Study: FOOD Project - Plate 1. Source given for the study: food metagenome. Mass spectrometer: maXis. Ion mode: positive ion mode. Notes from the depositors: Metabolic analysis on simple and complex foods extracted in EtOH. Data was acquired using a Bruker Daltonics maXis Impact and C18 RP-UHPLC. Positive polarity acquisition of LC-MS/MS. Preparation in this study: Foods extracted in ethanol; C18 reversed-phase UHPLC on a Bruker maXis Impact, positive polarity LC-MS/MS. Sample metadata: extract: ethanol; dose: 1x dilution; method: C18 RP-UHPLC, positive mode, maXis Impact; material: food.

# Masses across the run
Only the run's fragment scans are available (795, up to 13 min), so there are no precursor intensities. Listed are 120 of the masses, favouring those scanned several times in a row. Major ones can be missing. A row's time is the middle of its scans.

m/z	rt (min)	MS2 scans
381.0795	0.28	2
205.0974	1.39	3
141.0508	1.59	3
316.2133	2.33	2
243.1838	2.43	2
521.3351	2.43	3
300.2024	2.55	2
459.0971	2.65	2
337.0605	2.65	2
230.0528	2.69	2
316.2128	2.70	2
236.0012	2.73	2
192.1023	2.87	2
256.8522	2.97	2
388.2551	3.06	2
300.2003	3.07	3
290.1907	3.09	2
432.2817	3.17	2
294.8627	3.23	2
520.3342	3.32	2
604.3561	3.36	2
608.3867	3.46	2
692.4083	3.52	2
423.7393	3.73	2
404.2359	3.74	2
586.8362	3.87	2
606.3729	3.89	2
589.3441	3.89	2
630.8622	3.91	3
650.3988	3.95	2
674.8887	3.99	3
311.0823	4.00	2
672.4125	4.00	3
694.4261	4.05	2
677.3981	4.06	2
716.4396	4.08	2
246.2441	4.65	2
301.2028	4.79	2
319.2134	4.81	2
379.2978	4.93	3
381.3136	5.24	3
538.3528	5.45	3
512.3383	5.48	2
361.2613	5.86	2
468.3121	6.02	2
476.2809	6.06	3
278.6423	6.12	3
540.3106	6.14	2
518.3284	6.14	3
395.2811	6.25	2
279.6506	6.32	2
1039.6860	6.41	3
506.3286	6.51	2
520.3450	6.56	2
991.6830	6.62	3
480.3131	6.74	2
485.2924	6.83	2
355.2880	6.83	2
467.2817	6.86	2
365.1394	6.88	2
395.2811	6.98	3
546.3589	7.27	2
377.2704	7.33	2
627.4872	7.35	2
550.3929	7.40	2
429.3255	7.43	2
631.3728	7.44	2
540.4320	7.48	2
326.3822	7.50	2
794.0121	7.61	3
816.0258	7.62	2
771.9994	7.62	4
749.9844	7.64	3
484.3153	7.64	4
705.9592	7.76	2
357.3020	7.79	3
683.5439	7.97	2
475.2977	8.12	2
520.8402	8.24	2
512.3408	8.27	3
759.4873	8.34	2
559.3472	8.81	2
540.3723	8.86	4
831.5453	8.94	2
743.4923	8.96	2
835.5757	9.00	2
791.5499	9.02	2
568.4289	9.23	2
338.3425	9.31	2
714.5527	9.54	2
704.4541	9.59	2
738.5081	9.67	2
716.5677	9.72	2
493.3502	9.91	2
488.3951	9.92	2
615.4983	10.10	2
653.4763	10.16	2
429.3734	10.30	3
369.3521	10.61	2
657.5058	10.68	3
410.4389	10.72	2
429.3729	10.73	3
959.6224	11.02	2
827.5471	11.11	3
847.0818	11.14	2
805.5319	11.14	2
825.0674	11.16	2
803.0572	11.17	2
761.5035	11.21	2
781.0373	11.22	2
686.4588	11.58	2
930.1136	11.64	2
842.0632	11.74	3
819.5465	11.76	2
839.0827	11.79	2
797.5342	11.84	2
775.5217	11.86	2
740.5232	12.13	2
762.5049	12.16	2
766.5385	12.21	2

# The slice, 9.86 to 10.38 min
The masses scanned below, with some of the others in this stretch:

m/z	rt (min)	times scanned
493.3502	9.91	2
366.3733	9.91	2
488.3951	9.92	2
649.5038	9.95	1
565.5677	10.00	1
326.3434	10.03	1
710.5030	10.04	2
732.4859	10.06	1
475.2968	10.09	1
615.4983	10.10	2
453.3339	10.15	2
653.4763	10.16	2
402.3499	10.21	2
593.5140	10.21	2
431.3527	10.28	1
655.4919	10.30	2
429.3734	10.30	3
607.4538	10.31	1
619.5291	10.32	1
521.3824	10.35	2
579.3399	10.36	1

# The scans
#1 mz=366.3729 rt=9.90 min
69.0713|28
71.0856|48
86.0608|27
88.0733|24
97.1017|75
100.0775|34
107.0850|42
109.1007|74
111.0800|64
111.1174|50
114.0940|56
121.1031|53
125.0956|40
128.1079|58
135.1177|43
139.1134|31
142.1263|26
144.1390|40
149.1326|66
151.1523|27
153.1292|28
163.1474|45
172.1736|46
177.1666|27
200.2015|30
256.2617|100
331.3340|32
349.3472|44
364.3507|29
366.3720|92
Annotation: Composition C24H48NO+; not identified further.
Peak formulas, by exact mass: 366.3720 = C24H48NO+ (precursor) | 349.3472 = C24H45O+ loss of NH3 | 200.2015 = C12H26NO+ | 163.1474 = C12H19+ | 153.1292 = C10H17O+ | 149.1326 = C11H17+ | 144.1390 = C8H18NO+ | 139.1134 = C9H15O+ | 135.1177 = C10H15+ | 128.1079 = C7H14NO+ | 125.0956 = C8H13O+ | 121.1031 = C9H13+ | 111.1174 = C8H15+ | 111.0800 = C7H11O+ | 109.1007 = C8H13+ | 107.0850 = C8H11+ | 100.0775 = C5H10NO+ | 97.1017 = C7H13+ | 86.0608 = C4H8NO+ | 71.0856 = C5H11+ | 69.0713 = C5H9+

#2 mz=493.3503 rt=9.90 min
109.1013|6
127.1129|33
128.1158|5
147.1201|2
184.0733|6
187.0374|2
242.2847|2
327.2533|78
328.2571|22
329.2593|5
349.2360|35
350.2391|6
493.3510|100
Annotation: Tentative composition C27H50NaO6+.
Peak formulas, by exact mass: 493.3510 = C27H50NaO6+ (precursor) | 349.2360 = C19H34NaO4+ | 127.1129 = C8H15O+ | 109.1013 = C8H13+

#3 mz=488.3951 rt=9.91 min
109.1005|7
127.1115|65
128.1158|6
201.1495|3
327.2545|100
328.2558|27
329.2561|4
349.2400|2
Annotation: Tentative composition C27H54NO6+.
Peak formulas, by exact mass: 327.2545 = C19H35O4+ | 127.1115 = C8H15O+ | 109.1005 = C8H13+

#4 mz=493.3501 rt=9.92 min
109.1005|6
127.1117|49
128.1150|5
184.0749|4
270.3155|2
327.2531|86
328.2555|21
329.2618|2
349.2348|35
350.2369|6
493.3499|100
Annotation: Tentative composition C27H50NaO6+.
Peak formulas, by exact mass: 493.3499 = C27H50NaO6+ (precursor) | 349.2348 = C19H34NaO4+ | 127.1117 = C8H15O+

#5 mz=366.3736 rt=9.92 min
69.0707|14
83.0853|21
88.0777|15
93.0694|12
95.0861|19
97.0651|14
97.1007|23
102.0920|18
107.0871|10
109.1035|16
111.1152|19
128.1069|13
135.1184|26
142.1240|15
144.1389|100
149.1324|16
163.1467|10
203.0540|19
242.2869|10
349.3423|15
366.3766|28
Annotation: Likely formula C24H47NO ([M+H]+, ion C24H48NO+).
Peak formulas, by exact mass: 366.3766 = C24H48NO+ (precursor) | 242.2869 = C16H36N+ | 149.1324 = C11H17+ | 144.1389 = C8H18NO+ | 142.1240 = C8H16NO+ | 135.1184 = C10H15+ | 128.1069 = C7H14NO+ | 107.0871 = C8H11+ | 102.0920 = C5H12NO+ | 97.1007 = C7H13+ | 97.0651 = C6H9O+ | 95.0861 = C7H11+ | 93.0694 = C7H9+ | 83.0853 = C6H11+ | 69.0707 = C5H9+

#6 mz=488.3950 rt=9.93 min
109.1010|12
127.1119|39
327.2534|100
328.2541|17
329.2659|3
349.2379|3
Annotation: Tentative composition C27H54NO6+.
Peak formulas, by exact mass: 327.2534 = C19H35O4+ | 127.1119 = C8H15O+ | 109.1010 = C8H13+

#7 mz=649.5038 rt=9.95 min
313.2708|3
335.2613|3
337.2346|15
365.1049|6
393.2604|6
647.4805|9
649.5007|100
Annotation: Tentative composition C37H70NaO7+.
Peak formulas, by exact mass: 649.5007 = C37H70NaO7+ (precursor) | 393.2604 = C21H38NaO5+ | 337.2346 = C18H34NaO4+ | 335.2613 = C21H35O3+

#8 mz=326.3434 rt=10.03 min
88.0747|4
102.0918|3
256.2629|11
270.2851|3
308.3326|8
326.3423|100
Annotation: Likely formula C21H43NO ([M+H]+, ion C21H44NO+).
Peak formulas, by exact mass: 326.3423 = C21H44NO+ (precursor) | 308.3326 = C21H42N+ loss of H2O | 256.2629 = C16H34NO+ loss of C5H10 | 102.0918 = C5H12NO+ | 88.0747 = C4H10NO+
Possible structures for C21H43NO [M+H]+ (probability): N-(3-methylbutyl)hexadecanamide, CCCCCCCCCCCCCCCC(=O)NCCC(C)C 0.43 | amylamine-C16:0, CCCCCCCCCCCCCCCC(=O)NCCCCC 0.21 | something else 0.36

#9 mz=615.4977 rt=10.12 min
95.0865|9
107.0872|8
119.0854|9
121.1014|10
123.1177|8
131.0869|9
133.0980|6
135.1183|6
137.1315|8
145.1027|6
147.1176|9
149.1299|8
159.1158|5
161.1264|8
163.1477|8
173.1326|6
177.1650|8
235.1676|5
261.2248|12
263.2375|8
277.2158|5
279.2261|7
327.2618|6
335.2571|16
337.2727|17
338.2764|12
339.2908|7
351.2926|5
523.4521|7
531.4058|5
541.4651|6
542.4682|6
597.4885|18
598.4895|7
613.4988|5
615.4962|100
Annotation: Tentative composition C39H67O5+.
Peak formulas, by exact mass: 615.4962 = C39H67O5+ (precursor) | 597.4885 = C39H65O4+ loss of H2O | 541.4651 = C36H61O3+ loss of C3H6O2 | 531.4058 = C33H55O5+ loss of C6H12 | 523.4521 = C36H59O2+ loss of C3H8O3 | 351.2926 = C22H39O3+ | 339.2908 = C21H39O3+ | 337.2727 = C21H37O3+ | 335.2571 = C21H35O3+ | 277.2158 = C18H29O2+ | 263.2375 = C18H31O+ | 261.2248 = C18H29O+ | 177.1650 = C13H21+ | 173.1326 = C13H17+ | 163.1477 = C12H19+ | 147.1176 = C11H15+ | 145.1027 = C11H13+ | 137.1315 = C10H17+ | 135.1183 = C10H15+ | 131.0869 = C10H11+ | 123.1177 = C9H15+ | 121.1014 = C9H13+ | 119.0854 = C9H11+ | 107.0872 = C8H11+ | 95.0865 = C7H11+

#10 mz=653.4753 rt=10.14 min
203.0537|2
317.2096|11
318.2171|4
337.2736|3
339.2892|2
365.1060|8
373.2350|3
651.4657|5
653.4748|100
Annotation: Tentative composition C39H66NaO6+.
Peak formulas, by exact mass: 653.4748 = C39H66NaO6+ (precursor) | 373.2350 = C21H34NaO4+ | 203.0537 = C6H12NaO6+

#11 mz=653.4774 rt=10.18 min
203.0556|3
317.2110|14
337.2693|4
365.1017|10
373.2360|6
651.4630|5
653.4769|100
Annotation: Tentative composition C39H66NaO6+.

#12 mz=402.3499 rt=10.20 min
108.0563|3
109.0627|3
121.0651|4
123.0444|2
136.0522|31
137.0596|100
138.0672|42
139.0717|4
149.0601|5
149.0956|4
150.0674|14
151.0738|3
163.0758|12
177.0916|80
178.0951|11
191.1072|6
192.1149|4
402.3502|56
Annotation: Tentative formulas, best first: C25H44N3O+, score 0.21. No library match.

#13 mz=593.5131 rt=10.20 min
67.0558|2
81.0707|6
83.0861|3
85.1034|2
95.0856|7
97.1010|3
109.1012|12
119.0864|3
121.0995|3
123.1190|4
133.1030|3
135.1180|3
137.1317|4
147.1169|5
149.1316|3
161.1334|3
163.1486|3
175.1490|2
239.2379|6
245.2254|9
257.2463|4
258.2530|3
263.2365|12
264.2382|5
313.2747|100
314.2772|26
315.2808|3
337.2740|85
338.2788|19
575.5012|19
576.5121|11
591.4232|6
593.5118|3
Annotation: Tentative composition C37H69O5+.
Peak formulas, by exact mass: 593.5118 = C37H69O5+ (precursor) | 575.5012 = C37H67O4+ loss of H2O | 337.2740 = C21H37O3+ | 313.2747 = C19H37O3+ | 263.2365 = C18H31O+ | 257.2463 = C16H33O2+ | 245.2254 = C18H29+ | 239.2379 = C16H31O+ | 147.1169 = C11H15+ | 109.1012 = C8H13+ | 95.0856 = C7H11+ | 81.0707 = C6H9+

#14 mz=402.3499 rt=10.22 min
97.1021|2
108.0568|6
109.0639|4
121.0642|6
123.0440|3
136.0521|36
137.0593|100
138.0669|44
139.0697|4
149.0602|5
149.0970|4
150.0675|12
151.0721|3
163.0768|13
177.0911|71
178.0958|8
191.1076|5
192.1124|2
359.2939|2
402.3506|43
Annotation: Tentative formulas, best first: C25H44N3O+, score 0.27. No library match.

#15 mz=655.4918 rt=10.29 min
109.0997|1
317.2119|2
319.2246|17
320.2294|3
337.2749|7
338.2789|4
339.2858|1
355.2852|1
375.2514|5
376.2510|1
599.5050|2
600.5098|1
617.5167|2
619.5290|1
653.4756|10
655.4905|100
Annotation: Likely formula C39H68O6 ([M+Na]+, ion C39H68NaO6+).
Peak formulas, by exact mass: 655.4905 = C39H68NaO6+ (precursor) | 339.2858 = C19H40NaO3+ | 319.2246 = C18H32NaO3+

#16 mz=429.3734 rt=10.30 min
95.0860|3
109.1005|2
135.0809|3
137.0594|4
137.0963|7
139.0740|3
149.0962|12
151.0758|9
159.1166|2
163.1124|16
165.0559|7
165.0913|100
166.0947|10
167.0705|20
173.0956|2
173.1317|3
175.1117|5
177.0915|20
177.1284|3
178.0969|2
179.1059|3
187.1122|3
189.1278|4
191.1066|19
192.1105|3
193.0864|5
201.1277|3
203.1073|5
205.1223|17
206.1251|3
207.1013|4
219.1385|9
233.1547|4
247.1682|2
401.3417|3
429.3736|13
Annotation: Tentative composition C29H49O2+.
Peak formulas, by exact mass: 429.3736 = C29H49O2+ (precursor) | 219.1385 = C14H19O2+ | 205.1223 = C13H17O2+ | 203.1073 = C13H15O2+ | 191.1066 = C12H15O2+ | 177.0915 = C11H13O2+ | 175.1117 = C12H15O+ | 165.0913 = C10H13O2+ | 163.1124 = C11H15O+ | 151.0758 = C9H11O2+ | 149.0962 = C10H13O+ | 137.0963 = C9H13O+ | 137.0594 = C8H9O2+

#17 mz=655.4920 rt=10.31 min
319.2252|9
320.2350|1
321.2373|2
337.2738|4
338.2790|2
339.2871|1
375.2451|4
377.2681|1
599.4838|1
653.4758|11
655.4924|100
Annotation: Tentative composition C39H68NaO6+.
Peak formulas, by exact mass: 655.4924 = C39H68NaO6+ (precursor) | 339.2871 = C19H40NaO3+

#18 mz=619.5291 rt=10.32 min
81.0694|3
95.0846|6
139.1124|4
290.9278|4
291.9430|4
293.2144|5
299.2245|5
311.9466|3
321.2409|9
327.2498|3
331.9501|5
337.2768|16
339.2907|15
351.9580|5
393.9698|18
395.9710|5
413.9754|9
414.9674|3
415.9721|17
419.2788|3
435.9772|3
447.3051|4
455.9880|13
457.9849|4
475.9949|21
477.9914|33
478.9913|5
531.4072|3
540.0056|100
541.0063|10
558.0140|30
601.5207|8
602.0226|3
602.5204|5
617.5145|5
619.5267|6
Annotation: Tentative composition C39H71O5+. Much of the strong signal is not assigned to this ion.

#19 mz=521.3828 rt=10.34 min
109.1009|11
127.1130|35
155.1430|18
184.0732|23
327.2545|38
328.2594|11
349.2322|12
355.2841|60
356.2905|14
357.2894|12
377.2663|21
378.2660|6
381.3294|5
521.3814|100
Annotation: Tentative formulas, best first: C26H53N2O8+, score 0.13. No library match.

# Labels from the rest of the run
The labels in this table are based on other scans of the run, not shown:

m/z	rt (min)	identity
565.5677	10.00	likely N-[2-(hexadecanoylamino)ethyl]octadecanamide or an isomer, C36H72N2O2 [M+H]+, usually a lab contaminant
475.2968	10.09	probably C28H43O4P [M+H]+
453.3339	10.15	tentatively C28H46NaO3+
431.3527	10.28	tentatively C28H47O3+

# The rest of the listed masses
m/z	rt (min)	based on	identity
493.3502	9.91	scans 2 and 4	tentatively C27H50NaO6+
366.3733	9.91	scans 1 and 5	probably C24H47NO [M+H]+
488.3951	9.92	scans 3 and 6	tentatively C27H54NO6+
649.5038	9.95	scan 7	tentatively C37H70NaO7+
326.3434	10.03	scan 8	probably C21H43NO [M+H]+
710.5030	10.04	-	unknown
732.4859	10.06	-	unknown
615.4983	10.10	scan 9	tentatively C39H67O5+
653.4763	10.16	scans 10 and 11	tentatively C39H66NaO6+
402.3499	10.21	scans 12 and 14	unknown
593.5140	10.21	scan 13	tentatively C37H69O5+
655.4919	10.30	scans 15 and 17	probably C39H68O6 [M+Na]+
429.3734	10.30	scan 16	tentatively C29H49O2+
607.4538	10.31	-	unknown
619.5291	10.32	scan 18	tentatively C39H71O5+ (the spectrum may be mixed)
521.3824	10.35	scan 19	unknown
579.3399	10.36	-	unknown